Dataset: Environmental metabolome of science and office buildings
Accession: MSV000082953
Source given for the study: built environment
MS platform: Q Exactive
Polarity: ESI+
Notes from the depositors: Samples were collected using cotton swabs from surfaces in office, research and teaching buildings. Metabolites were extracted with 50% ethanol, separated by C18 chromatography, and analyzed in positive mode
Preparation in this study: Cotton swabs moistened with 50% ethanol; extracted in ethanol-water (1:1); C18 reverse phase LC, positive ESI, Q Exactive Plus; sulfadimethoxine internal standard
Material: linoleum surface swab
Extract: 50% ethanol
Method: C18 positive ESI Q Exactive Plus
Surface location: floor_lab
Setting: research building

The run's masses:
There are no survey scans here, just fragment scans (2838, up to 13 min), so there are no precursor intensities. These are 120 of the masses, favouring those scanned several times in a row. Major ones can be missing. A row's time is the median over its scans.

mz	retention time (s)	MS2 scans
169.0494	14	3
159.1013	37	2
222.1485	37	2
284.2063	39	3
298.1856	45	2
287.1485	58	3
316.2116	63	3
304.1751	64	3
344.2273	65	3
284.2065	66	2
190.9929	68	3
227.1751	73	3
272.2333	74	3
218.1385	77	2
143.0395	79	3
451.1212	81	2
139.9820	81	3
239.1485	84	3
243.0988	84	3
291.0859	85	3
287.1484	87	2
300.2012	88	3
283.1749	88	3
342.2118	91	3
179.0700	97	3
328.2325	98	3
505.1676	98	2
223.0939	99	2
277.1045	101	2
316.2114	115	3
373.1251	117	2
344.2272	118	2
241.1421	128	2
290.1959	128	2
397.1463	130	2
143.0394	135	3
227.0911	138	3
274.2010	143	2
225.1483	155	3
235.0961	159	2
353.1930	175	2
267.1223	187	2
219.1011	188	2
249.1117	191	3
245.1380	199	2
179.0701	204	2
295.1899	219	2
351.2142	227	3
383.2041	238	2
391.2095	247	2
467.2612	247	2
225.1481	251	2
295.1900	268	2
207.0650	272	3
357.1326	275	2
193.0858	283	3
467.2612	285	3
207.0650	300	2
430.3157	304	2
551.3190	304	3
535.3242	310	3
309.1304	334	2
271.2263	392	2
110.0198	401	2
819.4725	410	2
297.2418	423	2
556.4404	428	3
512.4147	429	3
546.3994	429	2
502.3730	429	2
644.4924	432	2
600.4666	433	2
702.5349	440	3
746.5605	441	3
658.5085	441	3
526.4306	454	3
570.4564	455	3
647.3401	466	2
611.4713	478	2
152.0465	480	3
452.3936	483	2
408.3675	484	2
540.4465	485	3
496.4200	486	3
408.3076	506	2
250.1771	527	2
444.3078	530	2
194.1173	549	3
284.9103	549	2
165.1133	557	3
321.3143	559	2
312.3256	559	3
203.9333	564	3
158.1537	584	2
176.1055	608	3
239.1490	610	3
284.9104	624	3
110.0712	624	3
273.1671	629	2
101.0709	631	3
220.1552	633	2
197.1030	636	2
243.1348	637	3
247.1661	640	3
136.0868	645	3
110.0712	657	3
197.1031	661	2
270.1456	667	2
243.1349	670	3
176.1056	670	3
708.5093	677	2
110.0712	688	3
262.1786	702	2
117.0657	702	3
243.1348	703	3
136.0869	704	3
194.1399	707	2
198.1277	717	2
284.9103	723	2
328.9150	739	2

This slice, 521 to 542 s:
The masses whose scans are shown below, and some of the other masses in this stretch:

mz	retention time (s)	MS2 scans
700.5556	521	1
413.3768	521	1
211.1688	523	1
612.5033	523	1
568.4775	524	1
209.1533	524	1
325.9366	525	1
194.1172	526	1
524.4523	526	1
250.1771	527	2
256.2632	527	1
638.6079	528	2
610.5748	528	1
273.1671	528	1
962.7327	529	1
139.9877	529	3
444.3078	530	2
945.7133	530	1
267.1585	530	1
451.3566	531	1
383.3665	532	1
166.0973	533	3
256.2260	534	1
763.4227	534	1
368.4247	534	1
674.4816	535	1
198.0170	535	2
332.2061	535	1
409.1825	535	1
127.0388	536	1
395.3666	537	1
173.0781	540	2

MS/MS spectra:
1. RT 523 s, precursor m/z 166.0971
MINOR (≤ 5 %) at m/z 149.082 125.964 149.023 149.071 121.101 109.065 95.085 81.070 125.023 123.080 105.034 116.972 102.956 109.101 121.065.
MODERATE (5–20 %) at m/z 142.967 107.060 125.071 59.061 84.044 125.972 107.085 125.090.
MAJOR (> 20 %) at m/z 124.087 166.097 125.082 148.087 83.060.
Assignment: Ion C8H12N3O+, likely [M+H]+ of C8H11N3O; structure open.
Peak assignments:
  166.097: precursor
  148.087: C8H10N3+ (loss of H2O)
  125.071: C6H9N2O+ (loss of C2H3N)
  124.087: C6H10N3+ (loss of C2H2O)
  107.060: C6H7N2+ (loss of C2H5NO)
  84.044: C4H6NO+ (loss of C4H6N2)
  83.060: C4H7N2+ (loss of C4H5NO)
  59.061: C2H7N2+ (loss of C6H5NO)
Candidates for C8H11N3O [M+H]+, with the chance of each:
  N-(2,5-dimethylpyrimidin-4-yl)acetamide, CC(=O)Nc1nc(C)ncc1C (in silico), p=9%
  CC(=O)Nc1cnc(C)nc1C (in silico), p=4%
  CC(=O)Nc1nc(C)cnc1C (in silico), p=4%
  none of these, p=83%

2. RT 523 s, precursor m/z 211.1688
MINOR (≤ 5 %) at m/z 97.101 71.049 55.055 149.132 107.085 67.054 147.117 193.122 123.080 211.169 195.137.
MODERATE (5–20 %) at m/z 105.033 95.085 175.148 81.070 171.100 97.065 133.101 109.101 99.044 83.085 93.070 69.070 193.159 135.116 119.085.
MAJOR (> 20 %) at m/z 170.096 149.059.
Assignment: Ion C13H23O2+, likely [M+H]+ of C13H22O2; structure open. Much of the strong signal is not assigned to this ion.

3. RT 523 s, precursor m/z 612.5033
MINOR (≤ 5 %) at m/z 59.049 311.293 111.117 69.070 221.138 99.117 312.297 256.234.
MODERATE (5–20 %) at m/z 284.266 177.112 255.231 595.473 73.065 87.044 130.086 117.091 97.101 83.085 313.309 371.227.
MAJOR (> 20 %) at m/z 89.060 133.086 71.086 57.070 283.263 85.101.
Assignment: [M+NH4]+ of C32H66O9; a weak lead is CCCCCCCCCCCCCCCCOCCOCCOCCOCCOCCOCCOCCOCCO or something close to it. Class: Organooxygen compounds.
Peak assignments:
  371.227: C16H35O9+
  313.309: C20H41O2+
  311.293: C20H39O2+
  283.263: C18H35O2+
  255.231: C16H31O2+
  117.091: C6H13O2+
  111.117: C8H15+
  97.101: C7H13+
  87.044: C4H7O2+
  85.101: C6H13+
  83.085: C6H11+
  73.065: C4H9O+
  71.086: C5H11+
  59.049: C3H7O+
  57.070: C4H9+

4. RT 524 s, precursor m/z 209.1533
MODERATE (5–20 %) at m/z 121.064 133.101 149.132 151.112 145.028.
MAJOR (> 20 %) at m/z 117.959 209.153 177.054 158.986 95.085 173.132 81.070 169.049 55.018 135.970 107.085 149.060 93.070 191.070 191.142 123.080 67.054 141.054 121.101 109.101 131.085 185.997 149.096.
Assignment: Ion formula C13H21O2+; adduct and structure open.
Peak assignments:
  209.153: precursor
  191.142: C13H19O+ (loss of H2O)
  173.132: C13H17+ (loss of 2 H2O)
  151.112: C10H15O+ (loss of C3H6O)
  149.132: C11H17+ (loss of C2H4O2)
  149.096: C10H13O+ (loss of C3H8O)
  133.101: C10H13+ (loss of C3H8O2)
  131.085: C10H11+
  123.080: C8H11O+ (loss of C5H10O)
  121.101: C9H13+ (loss of C4H8O2)
  121.064: C8H9O+ (loss of C5H12O)
  109.101: C8H13+ (loss of C5H8O2)
  107.085: C8H11+ (loss of C5H10O2)
  95.085: C7H11+ (loss of C6H10O2)
  93.070: C7H9+ (loss of C6H12O2)
  81.070: C6H9+ (loss of C7H12O2)
  67.054: C5H7+ (loss of C8H14O2)
  55.018: C3H3O+ (loss of C10H18O)

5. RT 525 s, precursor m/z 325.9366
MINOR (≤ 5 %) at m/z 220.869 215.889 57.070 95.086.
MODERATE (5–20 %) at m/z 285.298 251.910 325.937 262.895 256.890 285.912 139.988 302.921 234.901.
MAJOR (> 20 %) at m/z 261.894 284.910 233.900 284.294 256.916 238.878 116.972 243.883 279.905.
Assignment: Likely inorganic or metal-containing ion.

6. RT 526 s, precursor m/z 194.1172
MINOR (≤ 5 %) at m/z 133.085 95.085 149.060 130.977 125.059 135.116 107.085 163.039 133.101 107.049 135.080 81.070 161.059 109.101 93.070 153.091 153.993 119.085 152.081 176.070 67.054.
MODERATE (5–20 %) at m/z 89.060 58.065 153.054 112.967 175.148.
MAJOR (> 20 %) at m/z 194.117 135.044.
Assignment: Ion C11H16NO2+, likely [M+H]+ of C11H15NO2; structure open.
Peak assignments:
  194.117: precursor
  153.091: C9H13O2+ (loss of C2H3N)
  149.060: C9H9O2+ (loss of C2H7N)
  135.116: C10H15+ (loss of CHNO2)
  135.080: C9H11O+ (loss of C2H5NO)
  135.044: C8H7O2+ (loss of C3H9N)
  133.101: C10H13+ (loss of CH3NO2)
  125.059: C7H9O2+ (loss of C4H7N)
  119.085: C9H11+ (loss of C2H5NO2)
  109.101: C8H13+ (loss of C3H3NO2)
  107.085: C8H11+ (loss of C3H5NO2)
  107.049: C7H7O+ (loss of C4H9NO)
  95.085: C7H11+ (loss of C4H5NO2)
  93.070: C7H9+ (loss of C4H7NO2)
  81.070: C6H9+ (loss of C5H7NO2)
  67.054: C5H7+ (loss of C6H9NO2)
  58.065: C3H8N+ (loss of C8H8O2)
Candidates for C11H15NO2 [M+H]+, with the chance of each:
  4-[2-(methylamino)propyl]benzoic acid, CNC(C)Cc1ccc(C(=O)O)cc1, p=14%
  none of these, p=86%

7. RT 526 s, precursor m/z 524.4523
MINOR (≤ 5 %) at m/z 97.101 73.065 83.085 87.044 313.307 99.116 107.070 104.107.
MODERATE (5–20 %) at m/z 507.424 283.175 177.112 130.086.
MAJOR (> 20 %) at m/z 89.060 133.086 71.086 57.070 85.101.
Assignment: [M+NH4]+ of C28H58O7; a weak lead is CCCCCCCCCCCCCCCCOCCOCCOCCOCCOCCOCCO or something close to it. Class: Organooxygen compounds.
Peak assignments:
  507.424: C28H59O7+ (loss of NH3)
  283.175: C12H27O7+
  97.101: C7H13+
  85.101: C6H13+
  71.086: C5H11+
  57.070: C4H9+

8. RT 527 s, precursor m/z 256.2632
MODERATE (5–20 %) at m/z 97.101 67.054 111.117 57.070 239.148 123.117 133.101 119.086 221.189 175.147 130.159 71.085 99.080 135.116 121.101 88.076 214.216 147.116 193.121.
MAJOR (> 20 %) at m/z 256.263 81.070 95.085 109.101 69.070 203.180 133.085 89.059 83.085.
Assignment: Ion C16H34NO+, likely [M+H]+ of C16H33NO; structure open.
Peak assignments:
  256.263: precursor
  214.216: C13H28NO+ (loss of C3H6)
  135.116: C10H15+
  130.159: C8H20N+ (loss of C8H14O)
  123.117: C9H15+
  121.101: C9H13+
  111.117: C8H15+ (loss of C8H19NO)
  109.101: C8H13+
  99.080: C6H11O+ (loss of C10H23N)
  97.101: C7H13+ (loss of C9H21NO)
  95.085: C7H11+
  88.076: C4H10NO+ (loss of C12H24)
  83.085: C6H11+ (loss of C10H23NO)
  81.070: C6H9+
  71.085: C5H11+ (loss of C11H23NO)
  69.070: C5H9+ (loss of C11H25NO)
  67.054: C5H7+
  57.070: C4H9+ (loss of C12H25NO)

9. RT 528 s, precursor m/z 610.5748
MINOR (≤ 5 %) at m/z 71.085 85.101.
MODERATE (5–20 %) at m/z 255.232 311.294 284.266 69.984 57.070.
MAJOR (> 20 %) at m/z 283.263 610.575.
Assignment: Ion formula C38H76NO4+; adduct and structure open.
Peak assignments:
  610.575: precursor
  311.294: C20H39O2+
  283.263: C18H35O2+
  255.232: C16H31O2+
  57.070: C4H9+

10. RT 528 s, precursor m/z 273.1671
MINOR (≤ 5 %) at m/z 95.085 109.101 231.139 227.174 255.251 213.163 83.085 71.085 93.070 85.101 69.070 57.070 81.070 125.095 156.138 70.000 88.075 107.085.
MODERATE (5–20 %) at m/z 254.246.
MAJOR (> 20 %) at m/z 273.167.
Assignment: Fragments with one fitting formula: 156.138 C9H18NO+, 109.101 C8H13+, 107.085 C8H11+, 95.085 C7H11+, 93.070 C7H9+, 88.075 C4H10NO+, 85.101 C6H13+, 83.085 C6H11+, 81.070 C6H9+, 71.085 C5H11+, 69.070 C5H9+, 57.070 C4H9+. No formula scored well. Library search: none.

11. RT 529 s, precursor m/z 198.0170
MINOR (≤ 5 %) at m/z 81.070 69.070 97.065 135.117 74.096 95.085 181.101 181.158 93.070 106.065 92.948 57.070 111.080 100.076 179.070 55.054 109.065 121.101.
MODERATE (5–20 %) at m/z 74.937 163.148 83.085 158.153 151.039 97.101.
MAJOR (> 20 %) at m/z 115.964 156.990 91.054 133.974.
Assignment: No formula scored well. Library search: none.

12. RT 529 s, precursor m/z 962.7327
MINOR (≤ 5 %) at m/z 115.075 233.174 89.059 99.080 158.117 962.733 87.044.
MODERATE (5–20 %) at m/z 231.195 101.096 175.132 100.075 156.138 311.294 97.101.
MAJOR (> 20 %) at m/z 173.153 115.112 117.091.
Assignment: Tentative composition C49H104NO16+.
Peak assignments:
  962.733: precursor
  311.294: C20H39O2+
  233.174: C12H25O4+
  231.195: C13H27O3+
  175.132: C9H19O3+
  173.153: C10H21O2+
  156.138: C9H18NO+
  117.091: C6H13O2+
  115.112: C7H15O+
  115.075: C6H11O2+
  101.096: C6H13O+
  97.101: C7H13+
Candidates for C49H100O16 [M+NH4]+, with the chance of each:
  CCCCOCC(C)OCC(C)OCC(C)OCC(C)OCC(C)OCC(C)OCC(C)OCC(C)OCC(C)OCC(C)OCC(C)OCC(C)OCC(C)OCC(C)OCC(C)O (in silico), p=13%
  none of these, p=87%

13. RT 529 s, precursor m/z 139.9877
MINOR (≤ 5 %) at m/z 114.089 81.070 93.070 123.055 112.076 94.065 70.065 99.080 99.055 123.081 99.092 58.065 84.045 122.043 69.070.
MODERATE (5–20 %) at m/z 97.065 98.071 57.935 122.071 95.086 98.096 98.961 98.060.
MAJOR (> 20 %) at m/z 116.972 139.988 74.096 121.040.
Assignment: Likely inorganic or metal-containing ion. A better scan would help confirm this.

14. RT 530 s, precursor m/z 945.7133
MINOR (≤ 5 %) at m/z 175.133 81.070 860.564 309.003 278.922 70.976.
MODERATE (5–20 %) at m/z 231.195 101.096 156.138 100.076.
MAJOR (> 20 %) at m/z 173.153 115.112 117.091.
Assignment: Fragments with one fitting formula: 173.153 C10H21O2+, 156.138 C9H18NO+, 117.091 C6H13O2+, 115.112 C7H15O+, 101.096 C6H13O+, 100.076 C5H10NO+. No formula scored well. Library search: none.

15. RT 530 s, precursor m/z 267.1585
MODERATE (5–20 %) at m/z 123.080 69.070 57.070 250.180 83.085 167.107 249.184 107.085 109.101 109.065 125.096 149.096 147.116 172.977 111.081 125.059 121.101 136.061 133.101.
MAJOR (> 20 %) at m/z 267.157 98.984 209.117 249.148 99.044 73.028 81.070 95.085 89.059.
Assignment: Ion formula C15H23O4+; adduct and structure open. A better scan would help confirm this.
Peak assignments:
  267.157: precursor
  249.148: C15H21O3+ (loss of H2O)
  209.117: C12H17O3+ (loss of C3H6O)
  167.107: C10H15O2+ (loss of C5H8O2)
  149.096: C10H13O+ (loss of C5H10O3)
  147.116: C11H15+ (loss of C4H8O4)
  133.101: C10H13+ (loss of C5H10O4)
  125.096: C8H13O+ (loss of C7H10O3)
  125.059: C7H9O2+ (loss of C8H14O2)
  123.080: C8H11O+ (loss of C7H12O3)
  121.101: C9H13+ (loss of C6H10O4)
  111.081: C7H11O+ (loss of C8H12O3)
  109.101: C8H13+ (loss of C7H10O4)
  109.065: C7H9O+ (loss of C8H14O3)
  107.085: C8H11+ (loss of C7H12O4)
  99.044: C5H7O2+ (loss of C10H16O2)
  95.085: C7H11+ (loss of C8H12O4)
  83.085: C6H11+ (loss of C9H12O4)
  81.070: C6H9+ (loss of C9H14O4)
  73.028: C3H5O2+ (loss of C12H18O2)
  69.070: C5H9+ (loss of C10H14O4)
  57.070: C4H9+
Candidates, with the chance of each:
  CC1=COC2OC3(C)CCC4C(C)CCC1C24OO3 as [M+H]+, p=5%
  Dihydroartemisinin, CC1CCC2C(C)C(O)OC3OC4(C)CCC1C32OO4 as [M+H-H2O]+, p=5%
  none of these, p=90%

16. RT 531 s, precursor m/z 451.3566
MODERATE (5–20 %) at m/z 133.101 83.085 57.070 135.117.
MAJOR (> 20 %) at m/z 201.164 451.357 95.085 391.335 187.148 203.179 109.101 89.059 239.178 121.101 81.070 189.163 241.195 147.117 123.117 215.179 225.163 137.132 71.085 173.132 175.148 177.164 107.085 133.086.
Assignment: Likely methyl betulonate, C=C(C)C1CCC2(C(=O)OC)CCC3(C)C(CCC4C5(C)CCC(=O)C(C)(C)C5CCC43C)C12 (C31H48O3, [M+H-H2O]+). Class: Prenol lipids.
Peak assignments:
  451.357: precursor
  391.335: C29H43+ (loss of C2H4O2)
  241.195: C18H25+
  239.178: C18H23+
  225.163: C17H21+
  215.179: C16H23+
  203.179: C15H23+
  201.164: C15H21+
  189.163: C14H21+
  187.148: C14H19+
  177.164: C13H21+
  175.148: C13H19+
  173.132: C13H17+
  147.117: C11H15+
  137.132: C10H17+
  135.117: C10H15+
  133.101: C10H13+
  123.117: C9H15+
  121.101: C9H13+
  109.101: C8H13+
  107.085: C8H11+
  95.085: C7H11+
  83.085: C6H11+
  81.070: C6H9+
  71.085: C5H11+
  57.070: C4H9+
Candidates for C31H48O3 [M+H-H2O]+, with the chance of each:
  methyl betulonate, C=C(C)C1CCC2(C(=O)OC)CCC3(C)C(CCC4C5(C)CCC(=O)C(C)(C)C5CCC43C)C12, p=72%
  none of these, p=28%

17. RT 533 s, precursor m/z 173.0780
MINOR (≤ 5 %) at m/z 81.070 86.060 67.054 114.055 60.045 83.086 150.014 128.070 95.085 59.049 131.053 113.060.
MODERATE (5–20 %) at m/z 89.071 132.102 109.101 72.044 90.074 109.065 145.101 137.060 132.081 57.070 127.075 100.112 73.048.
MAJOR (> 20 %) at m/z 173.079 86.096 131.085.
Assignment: Fragments with one fitting formula: 128.070 C6H10NO2+, 114.055 C5H8NO2+, 59.049 C3H7O+, 57.070 C4H9+. No formula scored well. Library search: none.

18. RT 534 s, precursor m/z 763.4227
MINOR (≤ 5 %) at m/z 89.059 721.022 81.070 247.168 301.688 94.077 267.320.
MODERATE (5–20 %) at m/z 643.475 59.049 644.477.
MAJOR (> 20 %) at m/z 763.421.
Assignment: Fragments with one fitting formula: 89.059 C4H9O2+, 81.070 C6H9+, 59.049 C3H7O+. Often a marker: 89.059 (polyethylene glycol unit); isomers are possible. No formula scored well. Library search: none.

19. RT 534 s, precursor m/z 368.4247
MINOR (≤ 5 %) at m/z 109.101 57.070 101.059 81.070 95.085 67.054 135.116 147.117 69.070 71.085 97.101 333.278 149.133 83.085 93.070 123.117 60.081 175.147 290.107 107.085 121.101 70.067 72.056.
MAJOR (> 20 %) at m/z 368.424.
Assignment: Fragments with one fitting formula: 149.133 C11H17+, 147.117 C11H15+, 135.116 C10H15+, 123.117 C9H15+, 121.101 C9H13+, 109.101 C8H13+, 107.085 C8H11+, 101.059 C5H9O2+, 97.101 C7H13+, 95.085 C7H11+, 93.070 C7H9+, 83.085 C6H11+, 81.070 C6H9+, 71.085 C5H11+, 69.070 C5H9+, 67.054 C5H7+, 60.081 C3H10N+, 57.070 C4H9+. No formula scored well. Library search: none.

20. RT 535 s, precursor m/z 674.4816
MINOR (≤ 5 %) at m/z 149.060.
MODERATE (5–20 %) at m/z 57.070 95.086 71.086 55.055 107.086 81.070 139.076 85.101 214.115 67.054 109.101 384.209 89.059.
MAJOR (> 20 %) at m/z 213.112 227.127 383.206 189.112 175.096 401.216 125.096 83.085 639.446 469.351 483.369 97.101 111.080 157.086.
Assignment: Tentative composition C36H68NO10+.
Peak assignments:
  639.446: C36H63O9+ (loss of H2O + NH3)
  483.369: C28H51O6+ (loss of C8H17NO4)
  469.351: C27H49O6+
  401.216: C20H33O8+
  227.127: C12H19O4+
  213.112: C11H17O4+
  189.112: C9H17O4+
  175.096: C8H15O4+
  157.086: C8H13O3+
  149.060: C9H9O2+
  139.076: C8H11O2+
  125.096: C8H13O+
  111.080: C7H11O+
  109.101: C8H13+
  107.086: C8H11+
  97.101: C7H13+
  95.086: C7H11+
  85.101: C6H13+
  83.085: C6H11+
  81.070: C6H9+
  71.086: C5H11+
  67.054: C5H7+
  57.070: C4H9+
  55.055: C4H7+

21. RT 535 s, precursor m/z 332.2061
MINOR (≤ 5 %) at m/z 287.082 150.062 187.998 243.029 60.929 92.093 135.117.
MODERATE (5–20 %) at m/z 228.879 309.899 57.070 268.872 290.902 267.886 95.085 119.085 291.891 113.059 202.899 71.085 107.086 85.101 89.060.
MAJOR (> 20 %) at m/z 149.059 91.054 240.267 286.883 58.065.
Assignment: Tentative composition C16H30NO6+. The call may need more than this one scan.
Peak assignments:
  149.059: C9H9O2+
  119.085: C9H11+
  113.059: C6H9O2+
  107.086: C8H11+
  95.085: C7H11+
  91.054: C7H7+
  89.060: C4H9O2+
  85.101: C6H13+
  71.085: C5H11+
  58.065: C3H8N+
  57.070: C4H9+

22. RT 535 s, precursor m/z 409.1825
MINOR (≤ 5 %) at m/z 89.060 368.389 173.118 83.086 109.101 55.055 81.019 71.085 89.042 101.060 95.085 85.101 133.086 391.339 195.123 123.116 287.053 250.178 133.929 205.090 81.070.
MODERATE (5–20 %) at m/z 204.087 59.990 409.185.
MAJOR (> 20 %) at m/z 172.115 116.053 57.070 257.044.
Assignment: Tentative composition C19H30NaO8+. This ion alone may not settle the call. Much of the strong signal is not assigned to this ion.

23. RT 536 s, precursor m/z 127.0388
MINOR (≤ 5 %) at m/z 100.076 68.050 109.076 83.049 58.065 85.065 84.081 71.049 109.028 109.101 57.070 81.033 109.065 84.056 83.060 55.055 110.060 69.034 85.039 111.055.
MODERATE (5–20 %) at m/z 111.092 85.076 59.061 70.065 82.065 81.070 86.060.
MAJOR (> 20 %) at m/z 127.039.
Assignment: Losses from the precursor: H2O to 109.028, CO2 to 83.049, CH2O2 to 81.033. Fragments with one fitting formula: 109.028 C6H5O2+, 85.039 C3H5N2O+, 83.049 C5H7O+, 81.033 C5H5O+, 71.049 C4H7O+, 69.034 C4H5O+, 55.055 C4H7+. No formula scored well. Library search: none.

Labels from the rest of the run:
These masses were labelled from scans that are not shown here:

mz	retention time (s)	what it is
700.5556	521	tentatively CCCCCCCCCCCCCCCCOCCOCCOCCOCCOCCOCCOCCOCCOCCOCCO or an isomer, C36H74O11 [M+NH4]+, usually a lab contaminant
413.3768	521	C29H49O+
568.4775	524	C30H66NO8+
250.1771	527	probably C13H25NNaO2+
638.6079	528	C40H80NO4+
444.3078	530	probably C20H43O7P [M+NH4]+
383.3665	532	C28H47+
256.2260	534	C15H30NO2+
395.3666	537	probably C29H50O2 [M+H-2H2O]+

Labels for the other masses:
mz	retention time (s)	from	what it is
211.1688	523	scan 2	probably C13H22O2 [M+H]+ (the spectrum may be mixed)
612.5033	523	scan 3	tentatively CCCCCCCCCCCCCCCCOCCOCCOCCOCCOCCOCCOCCOCCO or an isomer, C32H66O9 [M+NH4]+, usually a lab contaminant
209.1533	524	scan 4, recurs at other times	C13H21O2+ (perhaps background, or a peak's tail)
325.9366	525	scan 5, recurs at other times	probably an inorganic or metal-containing ion (perhaps background, or a peak's tail)
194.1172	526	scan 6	probably C11H15NO2 [M+H]+
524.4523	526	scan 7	tentatively CCCCCCCCCCCCCCCCOCCOCCOCCOCCOCCOCCO or an isomer, C28H58O7 [M+NH4]+, usually a lab contaminant
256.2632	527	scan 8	probably C16H33NO [M+H]+
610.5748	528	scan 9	C38H76NO4+
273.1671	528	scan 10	unassigned
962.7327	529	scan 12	tentatively C49H104NO16+
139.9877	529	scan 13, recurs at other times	probably an inorganic or metal-containing ion (perhaps background, or a peak's tail)
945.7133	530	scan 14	unassigned
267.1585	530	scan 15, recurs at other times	probably C15H23O4+ (perhaps background, or a peak's tail)
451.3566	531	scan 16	likely methyl betulonate, C31H48O3 [M+H-H2O]+
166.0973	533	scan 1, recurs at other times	probably C8H11N3O [M+H]+ (perhaps background, or a peak's tail)
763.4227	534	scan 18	unassigned
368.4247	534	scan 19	unassigned
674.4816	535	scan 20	tentatively C36H68NO10+
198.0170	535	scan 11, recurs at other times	unassigned (perhaps background, or a peak's tail)
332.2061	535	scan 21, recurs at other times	tentatively C16H30NO6+ (perhaps background, or a peak's tail)
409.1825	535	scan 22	tentatively C19H30NaO8+ (the spectrum may be mixed)
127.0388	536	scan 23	unassigned
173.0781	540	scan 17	unassigned